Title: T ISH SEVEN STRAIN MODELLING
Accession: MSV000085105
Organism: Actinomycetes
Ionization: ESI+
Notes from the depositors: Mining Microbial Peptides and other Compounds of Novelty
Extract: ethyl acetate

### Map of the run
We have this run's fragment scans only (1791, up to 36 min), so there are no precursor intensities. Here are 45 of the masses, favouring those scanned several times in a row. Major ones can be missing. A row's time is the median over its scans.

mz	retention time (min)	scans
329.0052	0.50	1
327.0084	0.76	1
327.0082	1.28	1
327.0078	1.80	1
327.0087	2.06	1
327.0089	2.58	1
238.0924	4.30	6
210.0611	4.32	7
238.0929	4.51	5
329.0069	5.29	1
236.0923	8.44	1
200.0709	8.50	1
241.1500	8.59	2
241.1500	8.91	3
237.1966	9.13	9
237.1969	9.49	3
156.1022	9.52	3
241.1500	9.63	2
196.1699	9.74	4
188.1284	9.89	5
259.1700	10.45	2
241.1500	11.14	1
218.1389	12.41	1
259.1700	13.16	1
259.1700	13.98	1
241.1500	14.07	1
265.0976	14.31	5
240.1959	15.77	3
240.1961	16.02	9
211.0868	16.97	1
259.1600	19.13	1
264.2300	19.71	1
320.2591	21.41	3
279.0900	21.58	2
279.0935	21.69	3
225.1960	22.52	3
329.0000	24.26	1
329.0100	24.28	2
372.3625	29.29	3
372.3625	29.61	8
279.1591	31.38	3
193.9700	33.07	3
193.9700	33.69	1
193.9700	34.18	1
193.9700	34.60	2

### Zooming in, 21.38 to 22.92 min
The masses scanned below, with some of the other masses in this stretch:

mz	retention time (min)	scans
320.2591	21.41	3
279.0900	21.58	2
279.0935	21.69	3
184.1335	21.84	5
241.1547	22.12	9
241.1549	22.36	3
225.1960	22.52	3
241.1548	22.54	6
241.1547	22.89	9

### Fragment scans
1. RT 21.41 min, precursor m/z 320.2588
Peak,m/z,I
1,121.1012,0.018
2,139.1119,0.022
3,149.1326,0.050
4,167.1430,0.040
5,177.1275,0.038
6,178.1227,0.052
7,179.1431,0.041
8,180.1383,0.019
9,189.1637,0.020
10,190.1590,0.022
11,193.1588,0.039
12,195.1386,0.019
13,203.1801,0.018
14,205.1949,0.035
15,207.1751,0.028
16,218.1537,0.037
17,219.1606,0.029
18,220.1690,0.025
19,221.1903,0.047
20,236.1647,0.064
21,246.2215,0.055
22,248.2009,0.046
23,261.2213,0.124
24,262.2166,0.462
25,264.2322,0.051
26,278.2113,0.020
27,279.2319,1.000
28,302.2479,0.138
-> Ion formula C20H34NO2+; adduct and structure open. (p = 0.99).
Peaks: 149.1326 C11H17+ (C9H17NO2 lost); 178.1227 C11H16NO+ (C9H18O lost); 179.1431 C12H19O+ (C8H15NO lost); 221.1903 C15H25O+ (C5H9NO lost); 236.1647 C14H22NO2+ (C6H12 lost); 246.2215 C17H28N+ (C3H6O2 lost); 248.2009 C16H26NO+ (C4H8O lost); 261.2213 C18H29O+ (C2H5NO lost); 262.2166 C17H28NO+ (C3H6O lost); 264.2322 C17H30NO+ (C3H4O lost); 279.2319 C18H31O2+ (C2H3N lost); 302.2479 C20H32NO+ (H2O lost)

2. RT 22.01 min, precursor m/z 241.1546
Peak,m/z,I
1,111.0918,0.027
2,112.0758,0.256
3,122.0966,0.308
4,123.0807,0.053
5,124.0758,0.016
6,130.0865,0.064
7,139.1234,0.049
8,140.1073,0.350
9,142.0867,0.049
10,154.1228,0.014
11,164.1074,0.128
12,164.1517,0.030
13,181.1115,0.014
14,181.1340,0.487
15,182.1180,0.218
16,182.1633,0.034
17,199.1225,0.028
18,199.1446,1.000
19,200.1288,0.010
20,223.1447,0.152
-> Ion formula C12H21N2O3+; adduct and structure open. (p = 0.99).
Peaks: 112.0758 C6H10NO+ (C6H11NO2 lost); 122.0966 C8H12N+ (C4H9NO3 lost); 123.0807 C8H11O+ (C4H10N2O2 lost); 130.0865 C6H12NO2+ (C6H9NO lost); 142.0867 C7H12NO2+ (C5H9NO lost); 164.1074 C10H14NO+ (C2H7NO2 lost); 199.1446 C10H19N2O2+ (C2H2O lost); 223.1447 C12H19N2O2+ (H2O lost)

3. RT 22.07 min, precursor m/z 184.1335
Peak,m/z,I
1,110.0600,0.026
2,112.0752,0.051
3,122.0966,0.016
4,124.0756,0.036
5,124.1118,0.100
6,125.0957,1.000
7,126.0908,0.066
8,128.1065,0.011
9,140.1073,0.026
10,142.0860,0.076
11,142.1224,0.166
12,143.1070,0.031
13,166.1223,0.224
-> Ion formula C10H18NO2+; adduct and structure open. (p = 0.99).
Peaks: 112.0752 C6H10NO+ (C4H8O lost); 124.1118 C8H14N+ (C2H4O2 lost); 125.0957 C8H13O+ (C2H5NO lost); 126.0908 C7H12NO+ (C3H6O lost); 142.0860 C7H12NO2+ (C3H6 lost); 142.1224 C8H16NO+ (C2H2O lost); 166.1223 C10H16NO+ (H2O lost)

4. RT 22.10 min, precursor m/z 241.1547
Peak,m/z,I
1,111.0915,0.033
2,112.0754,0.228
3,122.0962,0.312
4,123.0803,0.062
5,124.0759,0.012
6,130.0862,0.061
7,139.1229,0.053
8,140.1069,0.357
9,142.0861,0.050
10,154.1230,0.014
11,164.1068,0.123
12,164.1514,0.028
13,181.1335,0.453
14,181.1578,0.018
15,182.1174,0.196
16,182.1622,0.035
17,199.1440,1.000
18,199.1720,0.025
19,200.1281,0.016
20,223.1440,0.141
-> Ion formula C12H21N2O3+; adduct and structure open. (p = 0.99).
Peaks: 112.0754 C6H10NO+ (C6H11NO2 lost); 122.0962 C8H12N+ (C4H9NO3 lost); 123.0803 C8H11O+ (C4H10N2O2 lost); 130.0862 C6H12NO2+ (C6H9NO lost); 142.0861 C7H12NO2+ (C5H9NO lost); 164.1068 C10H14NO+ (C2H7NO2 lost); 199.1440 C10H19N2O2+ (C2H2O lost); 223.1440 C12H19N2O2+ (H2O lost)

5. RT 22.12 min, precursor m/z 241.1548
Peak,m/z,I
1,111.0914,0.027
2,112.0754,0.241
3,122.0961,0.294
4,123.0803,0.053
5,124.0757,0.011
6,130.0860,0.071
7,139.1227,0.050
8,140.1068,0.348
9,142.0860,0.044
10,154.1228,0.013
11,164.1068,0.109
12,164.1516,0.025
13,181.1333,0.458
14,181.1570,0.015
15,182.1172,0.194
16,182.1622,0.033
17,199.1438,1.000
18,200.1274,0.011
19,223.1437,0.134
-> Ion formula C12H21N2O3+; adduct and structure open. (p = 0.99).
Peaks: 112.0754 C6H10NO+ (C6H11NO2 lost); 122.0961 C8H12N+ (C4H9NO3 lost); 123.0803 C8H11O+ (C4H10N2O2 lost); 130.0860 C6H12NO2+ (C6H9NO lost); 142.0860 C7H12NO2+ (C5H9NO lost); 164.1068 C10H14NO+ (C2H7NO2 lost); 199.1438 C10H19N2O2+ (C2H2O lost); 223.1437 C12H19N2O2+ (H2O lost)

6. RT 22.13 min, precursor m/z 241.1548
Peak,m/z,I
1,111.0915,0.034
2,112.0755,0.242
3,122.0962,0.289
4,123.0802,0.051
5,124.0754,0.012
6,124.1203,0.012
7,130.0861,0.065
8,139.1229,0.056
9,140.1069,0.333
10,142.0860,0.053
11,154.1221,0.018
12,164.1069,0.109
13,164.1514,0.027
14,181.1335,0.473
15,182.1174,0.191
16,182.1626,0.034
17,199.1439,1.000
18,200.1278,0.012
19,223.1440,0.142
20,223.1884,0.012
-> Ion formula C12H21N2O3+; adduct and structure open. (p = 0.99).
Peaks: 112.0755 C6H10NO+ (C6H11NO2 lost); 122.0962 C8H12N+ (C4H9NO3 lost); 123.0802 C8H11O+ (C4H10N2O2 lost); 130.0861 C6H12NO2+ (C6H9NO lost); 142.0860 C7H12NO2+ (C5H9NO lost); 164.1069 C10H14NO+ (C2H7NO2 lost); 199.1439 C10H19N2O2+ (C2H2O lost); 223.1440 C12H19N2O2+ (H2O lost)

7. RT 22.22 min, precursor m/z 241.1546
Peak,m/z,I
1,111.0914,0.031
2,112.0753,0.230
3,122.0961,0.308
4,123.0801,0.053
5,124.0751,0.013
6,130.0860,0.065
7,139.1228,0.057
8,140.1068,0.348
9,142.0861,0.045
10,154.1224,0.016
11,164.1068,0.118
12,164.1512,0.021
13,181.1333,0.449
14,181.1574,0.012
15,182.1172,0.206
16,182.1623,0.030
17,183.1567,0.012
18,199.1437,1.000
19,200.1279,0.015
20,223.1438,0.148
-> Ion formula C12H21N2O3+; adduct and structure open. (p = 0.99).
Peaks: 112.0753 C6H10NO+ (C6H11NO2 lost); 122.0961 C8H12N+ (C4H9NO3 lost); 123.0801 C8H11O+ (C4H10N2O2 lost); 130.0860 C6H12NO2+ (C6H9NO lost); 142.0861 C7H12NO2+ (C5H9NO lost); 164.1068 C10H14NO+ (C2H7NO2 lost); 199.1437 C10H19N2O2+ (C2H2O lost); 223.1438 C12H19N2O2+ (H2O lost)

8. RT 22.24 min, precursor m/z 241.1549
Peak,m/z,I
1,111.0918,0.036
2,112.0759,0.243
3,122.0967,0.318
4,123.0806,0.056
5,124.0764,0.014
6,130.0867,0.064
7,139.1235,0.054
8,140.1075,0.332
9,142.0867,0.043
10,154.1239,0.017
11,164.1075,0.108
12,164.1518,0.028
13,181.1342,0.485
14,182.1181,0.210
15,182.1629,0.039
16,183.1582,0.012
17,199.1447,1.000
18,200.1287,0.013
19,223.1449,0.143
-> Ion formula C12H21N2O3+; adduct and structure open. (p = 0.99).
Peaks: 112.0759 C6H10NO+ (C6H11NO2 lost); 122.0967 C8H12N+ (C4H9NO3 lost); 123.0806 C8H11O+ (C4H10N2O2 lost); 130.0867 C6H12NO2+ (C6H9NO lost); 142.0867 C7H12NO2+ (C5H9NO lost); 164.1075 C10H14NO+ (C2H7NO2 lost); 199.1447 C10H19N2O2+ (C2H2O lost); 223.1449 C12H19N2O2+ (H2O lost)

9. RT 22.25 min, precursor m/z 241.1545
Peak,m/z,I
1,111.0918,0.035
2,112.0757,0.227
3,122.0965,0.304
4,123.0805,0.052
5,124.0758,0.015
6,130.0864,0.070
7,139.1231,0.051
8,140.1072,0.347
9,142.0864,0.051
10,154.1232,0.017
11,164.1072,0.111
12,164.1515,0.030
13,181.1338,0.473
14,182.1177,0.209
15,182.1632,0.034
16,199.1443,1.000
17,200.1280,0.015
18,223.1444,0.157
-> Ion formula C12H21N2O3+; adduct and structure open. (p = 0.99).
Peaks: 112.0757 C6H10NO+ (C6H11NO2 lost); 122.0965 C8H12N+ (C4H9NO3 lost); 123.0805 C8H11O+ (C4H10N2O2 lost); 130.0864 C6H12NO2+ (C6H9NO lost); 142.0864 C7H12NO2+ (C5H9NO lost); 164.1072 C10H14NO+ (C2H7NO2 lost); 199.1443 C10H19N2O2+ (C2H2O lost); 223.1444 C12H19N2O2+ (H2O lost)

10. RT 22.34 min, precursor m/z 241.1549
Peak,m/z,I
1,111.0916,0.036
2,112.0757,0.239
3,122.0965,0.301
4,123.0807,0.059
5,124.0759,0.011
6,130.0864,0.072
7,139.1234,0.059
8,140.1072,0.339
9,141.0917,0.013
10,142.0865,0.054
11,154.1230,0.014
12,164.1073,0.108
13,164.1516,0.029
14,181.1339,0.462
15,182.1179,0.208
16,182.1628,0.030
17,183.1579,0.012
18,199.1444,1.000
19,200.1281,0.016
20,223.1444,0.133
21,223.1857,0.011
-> Ion formula C12H21N2O3+; adduct and structure open. (p = 0.99).
Peaks: 112.0757 C6H10NO+ (C6H11NO2 lost); 122.0965 C8H12N+ (C4H9NO3 lost); 123.0807 C8H11O+ (C4H10N2O2 lost); 130.0864 C6H12NO2+ (C6H9NO lost); 142.0865 C7H12NO2+ (C5H9NO lost); 164.1073 C10H14NO+ (C2H7NO2 lost); 199.1444 C10H19N2O2+ (C2H2O lost); 223.1444 C12H19N2O2+ (H2O lost)

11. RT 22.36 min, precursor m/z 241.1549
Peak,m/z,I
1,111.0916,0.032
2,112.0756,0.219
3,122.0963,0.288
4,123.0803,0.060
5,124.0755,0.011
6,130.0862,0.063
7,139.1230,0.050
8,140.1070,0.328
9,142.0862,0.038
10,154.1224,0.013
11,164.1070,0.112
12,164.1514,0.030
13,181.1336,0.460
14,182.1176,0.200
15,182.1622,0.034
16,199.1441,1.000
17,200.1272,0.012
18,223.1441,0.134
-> Ion formula C12H21N2O3+; adduct and structure open. (p = 0.99).
Peaks: 112.0756 C6H10NO+ (C6H11NO2 lost); 122.0963 C8H12N+ (C4H9NO3 lost); 123.0803 C8H11O+ (C4H10N2O2 lost); 130.0862 C6H12NO2+ (C6H9NO lost); 164.1070 C10H14NO+ (C2H7NO2 lost); 199.1441 C10H19N2O2+ (C2H2O lost); 223.1441 C12H19N2O2+ (H2O lost)

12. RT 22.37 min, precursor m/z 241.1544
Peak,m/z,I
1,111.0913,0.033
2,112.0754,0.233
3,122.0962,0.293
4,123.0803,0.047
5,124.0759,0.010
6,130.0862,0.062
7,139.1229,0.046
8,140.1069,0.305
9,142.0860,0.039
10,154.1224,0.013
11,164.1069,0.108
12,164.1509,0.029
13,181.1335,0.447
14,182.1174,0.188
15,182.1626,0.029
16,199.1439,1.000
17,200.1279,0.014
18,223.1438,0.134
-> Ion formula C12H21N2O3+; adduct and structure open. (p = 0.99).
Peaks: 112.0754 C6H10NO+ (C6H11NO2 lost); 122.0962 C8H12N+ (C4H9NO3 lost); 123.0803 C8H11O+ (C4H10N2O2 lost); 130.0862 C6H12NO2+ (C6H9NO lost); 164.1069 C10H14NO+ (C2H7NO2 lost); 199.1439 C10H19N2O2+ (C2H2O lost); 223.1438 C12H19N2O2+ (H2O lost)

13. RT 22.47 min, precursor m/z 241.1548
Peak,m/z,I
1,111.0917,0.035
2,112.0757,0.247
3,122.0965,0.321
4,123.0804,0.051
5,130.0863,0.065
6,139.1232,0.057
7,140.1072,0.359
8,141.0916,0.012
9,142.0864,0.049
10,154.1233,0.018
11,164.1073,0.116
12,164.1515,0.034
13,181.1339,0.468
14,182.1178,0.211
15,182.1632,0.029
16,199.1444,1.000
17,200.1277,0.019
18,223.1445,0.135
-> Ion formula C12H21N2O3+; adduct and structure open. (p = 0.99).
Peaks: 112.0757 C6H10NO+ (C6H11NO2 lost); 122.0965 C8H12N+ (C4H9NO3 lost); 123.0804 C8H11O+ (C4H10N2O2 lost); 130.0863 C6H12NO2+ (C6H9NO lost); 142.0864 C7H12NO2+ (C5H9NO lost); 164.1073 C10H14NO+ (C2H7NO2 lost); 199.1444 C10H19N2O2+ (C2H2O lost); 223.1445 C12H19N2O2+ (H2O lost)

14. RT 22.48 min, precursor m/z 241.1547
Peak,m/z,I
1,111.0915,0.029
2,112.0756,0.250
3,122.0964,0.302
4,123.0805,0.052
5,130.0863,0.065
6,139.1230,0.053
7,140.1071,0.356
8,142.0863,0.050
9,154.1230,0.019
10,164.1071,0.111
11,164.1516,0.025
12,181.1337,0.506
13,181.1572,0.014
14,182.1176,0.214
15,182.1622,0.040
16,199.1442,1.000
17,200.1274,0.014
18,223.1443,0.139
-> Ion formula C12H21N2O3+; adduct and structure open. (p = 0.99).
Peaks: 112.0756 C6H10NO+ (C6H11NO2 lost); 122.0964 C8H12N+ (C4H9NO3 lost); 123.0805 C8H11O+ (C4H10N2O2 lost); 130.0863 C6H12NO2+ (C6H9NO lost); 142.0863 C7H12NO2+ (C5H9NO lost); 164.1071 C10H14NO+ (C2H7NO2 lost); 199.1442 C10H19N2O2+ (C2H2O lost); 223.1443 C12H19N2O2+ (H2O lost)

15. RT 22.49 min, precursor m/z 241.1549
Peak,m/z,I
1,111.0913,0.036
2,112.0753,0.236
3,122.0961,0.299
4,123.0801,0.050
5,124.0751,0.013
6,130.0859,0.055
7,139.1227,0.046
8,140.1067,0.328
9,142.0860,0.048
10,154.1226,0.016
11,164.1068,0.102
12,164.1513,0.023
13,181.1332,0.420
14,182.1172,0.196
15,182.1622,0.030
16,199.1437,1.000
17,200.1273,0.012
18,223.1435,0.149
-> Ion formula C12H21N2O3+; adduct and structure open. (p = 0.99).
Peaks: 112.0753 C6H10NO+ (C6H11NO2 lost); 122.0961 C8H12N+ (C4H9NO3 lost); 123.0801 C8H11O+ (C4H10N2O2 lost); 130.0859 C6H12NO2+ (C6H9NO lost); 142.0860 C7H12NO2+ (C5H9NO lost); 164.1068 C10H14NO+ (C2H7NO2 lost); 199.1437 C10H19N2O2+ (C2H2O lost); 223.1435 C12H19N2O2+ (H2O lost)

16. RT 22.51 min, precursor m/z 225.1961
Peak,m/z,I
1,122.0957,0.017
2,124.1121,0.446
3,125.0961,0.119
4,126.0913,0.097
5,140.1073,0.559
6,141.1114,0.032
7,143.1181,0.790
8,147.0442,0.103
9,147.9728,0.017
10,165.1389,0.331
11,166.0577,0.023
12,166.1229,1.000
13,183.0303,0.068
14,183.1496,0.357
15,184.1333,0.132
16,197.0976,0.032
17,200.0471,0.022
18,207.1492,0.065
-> Ion C13H25N2O+, likely [M+H]+ of C13H24N2O; structure open. (p = 0.86).
Candidates for C13H24N2O [M+H]+, with the chance of each: Dicyclohexylurea, O=C(NC1CCCCC1)NC1CCCCC1 0.38; something else 0.62
Peaks: 124.1121 C8H14N+ (C5H11NO lost); 125.0961 C8H13O+ (C5H12N2 lost); 126.0913 C7H12NO+ (C6H13N lost); 143.1181 C7H15N2O+ (C6H10 lost); 165.1389 C10H17N2+ (C3H8O lost); 166.1229 C10H16NO+ (C3H9N lost); 183.1496 C10H19N2O+ (C3H6 lost)

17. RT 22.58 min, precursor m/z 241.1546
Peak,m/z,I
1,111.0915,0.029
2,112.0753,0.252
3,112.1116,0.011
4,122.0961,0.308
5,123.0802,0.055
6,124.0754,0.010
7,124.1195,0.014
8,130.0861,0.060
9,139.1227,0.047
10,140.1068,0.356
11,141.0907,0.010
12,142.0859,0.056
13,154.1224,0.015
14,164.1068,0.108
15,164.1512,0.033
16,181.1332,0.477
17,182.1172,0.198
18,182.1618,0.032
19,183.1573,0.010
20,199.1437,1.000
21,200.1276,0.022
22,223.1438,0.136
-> Ion formula C12H21N2O3+; adduct and structure open. (p = 0.99).
Peaks: 112.0753 C6H10NO+ (C6H11NO2 lost); 122.0961 C8H12N+ (C4H9NO3 lost); 123.0802 C8H11O+ (C4H10N2O2 lost); 130.0861 C6H12NO2+ (C6H9NO lost); 142.0859 C7H12NO2+ (C5H9NO lost); 164.1068 C10H14NO+ (C2H7NO2 lost); 199.1437 C10H19N2O2+ (C2H2O lost); 223.1438 C12H19N2O2+ (H2O lost)

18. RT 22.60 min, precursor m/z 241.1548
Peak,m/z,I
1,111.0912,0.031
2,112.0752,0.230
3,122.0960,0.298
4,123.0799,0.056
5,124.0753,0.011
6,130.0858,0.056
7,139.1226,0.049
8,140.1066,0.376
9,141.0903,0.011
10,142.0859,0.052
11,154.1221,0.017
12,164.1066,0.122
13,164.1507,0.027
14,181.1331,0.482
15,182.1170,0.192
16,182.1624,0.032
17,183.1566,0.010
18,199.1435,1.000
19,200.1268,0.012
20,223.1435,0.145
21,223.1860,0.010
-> Ion formula C12H21N2O3+; adduct and structure open. (p = 0.99).
Peaks: 112.0752 C6H10NO+ (C6H11NO2 lost); 122.0960 C8H12N+ (C4H9NO3 lost); 123.0799 C8H11O+ (C4H10N2O2 lost); 130.0858 C6H12NO2+ (C6H9NO lost); 142.0859 C7H12NO2+ (C5H9NO lost); 164.1066 C10H14NO+ (C2H7NO2 lost); 199.1435 C10H19N2O2+ (C2H2O lost); 223.1435 C12H19N2O2+ (H2O lost)

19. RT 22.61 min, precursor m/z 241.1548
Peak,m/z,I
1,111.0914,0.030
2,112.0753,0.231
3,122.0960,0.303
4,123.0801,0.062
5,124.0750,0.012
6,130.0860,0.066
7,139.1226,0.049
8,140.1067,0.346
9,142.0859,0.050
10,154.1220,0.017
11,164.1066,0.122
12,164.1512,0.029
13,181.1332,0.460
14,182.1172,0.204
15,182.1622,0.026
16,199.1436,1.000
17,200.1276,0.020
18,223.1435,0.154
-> Ion formula C12H21N2O3+; adduct and structure open. (p = 0.99).
Peaks: 112.0753 C6H10NO+ (C6H11NO2 lost); 122.0960 C8H12N+ (C4H9NO3 lost); 123.0801 C8H11O+ (C4H10N2O2 lost); 130.0860 C6H12NO2+ (C6H9NO lost); 142.0859 C7H12NO2+ (C5H9NO lost); 164.1066 C10H14NO+ (C2H7NO2 lost); 199.1436 C10H19N2O2+ (C2H2O lost); 223.1435 C12H19N2O2+ (H2O lost)

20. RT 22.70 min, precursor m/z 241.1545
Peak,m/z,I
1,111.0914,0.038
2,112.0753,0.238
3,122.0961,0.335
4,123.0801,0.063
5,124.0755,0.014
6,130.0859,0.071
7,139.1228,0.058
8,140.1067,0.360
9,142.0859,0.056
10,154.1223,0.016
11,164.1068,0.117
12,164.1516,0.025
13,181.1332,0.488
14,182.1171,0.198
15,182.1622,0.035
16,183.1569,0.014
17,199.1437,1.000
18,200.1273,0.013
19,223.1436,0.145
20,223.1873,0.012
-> Ion C12H21N2O3+, likely [M+H]+ of C12H20N2O3; structure open. (p = 0.84).
Peaks: 112.0753 C6H10NO+ (C6H11NO2 lost); 122.0961 C8H12N+ (C4H9NO3 lost); 123.0801 C8H11O+ (C4H10N2O2 lost); 130.0859 C6H12NO2+ (C6H9NO lost); 142.0859 C7H12NO2+ (C5H9NO lost); 164.1068 C10H14NO+ (C2H7NO2 lost); 199.1437 C10H19N2O2+ (C2H2O lost); 223.1436 C12H19N2O2+ (H2O lost)

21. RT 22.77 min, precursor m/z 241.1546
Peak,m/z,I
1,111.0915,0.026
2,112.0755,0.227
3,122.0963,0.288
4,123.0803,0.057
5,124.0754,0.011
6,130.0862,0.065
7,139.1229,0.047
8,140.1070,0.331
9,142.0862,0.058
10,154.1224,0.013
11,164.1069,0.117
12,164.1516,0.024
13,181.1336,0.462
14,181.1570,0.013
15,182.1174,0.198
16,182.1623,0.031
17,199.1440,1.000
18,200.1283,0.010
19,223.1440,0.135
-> Ion formula C12H21N2O3+; adduct and structure open. (p = 0.99).
Peaks: 112.0755 C6H10NO+ (C6H11NO2 lost); 122.0963 C8H12N+ (C4H9NO3 lost); 123.0803 C8H11O+ (C4H10N2O2 lost); 130.0862 C6H12NO2+ (C6H9NO lost); 142.0862 C7H12NO2+ (C5H9NO lost); 164.1069 C10H14NO+ (C2H7NO2 lost); 199.1440 C10H19N2O2+ (C2H2O lost); 223.1440 C12H19N2O2+ (H2O lost)

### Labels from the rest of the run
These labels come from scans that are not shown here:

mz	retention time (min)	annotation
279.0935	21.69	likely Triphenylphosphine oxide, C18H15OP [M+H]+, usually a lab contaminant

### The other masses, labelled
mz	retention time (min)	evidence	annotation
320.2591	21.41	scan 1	C20H34NO2+
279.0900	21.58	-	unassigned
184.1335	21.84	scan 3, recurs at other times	C10H18NO2+ (perhaps background, or a peak's tail)
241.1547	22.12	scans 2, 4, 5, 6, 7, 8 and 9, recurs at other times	C12H21N2O3+ (perhaps background, or a peak's tail)
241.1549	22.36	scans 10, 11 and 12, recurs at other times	C12H21N2O3+ (perhaps background, or a peak's tail)
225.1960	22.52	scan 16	probably C13H24N2O [M+H]+
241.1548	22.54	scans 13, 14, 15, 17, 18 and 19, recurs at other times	C12H21N2O3+ (perhaps background, or a peak's tail)
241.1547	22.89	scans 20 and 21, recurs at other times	probably C12H20N2O3 [M+H]+ (perhaps background, or a peak's tail)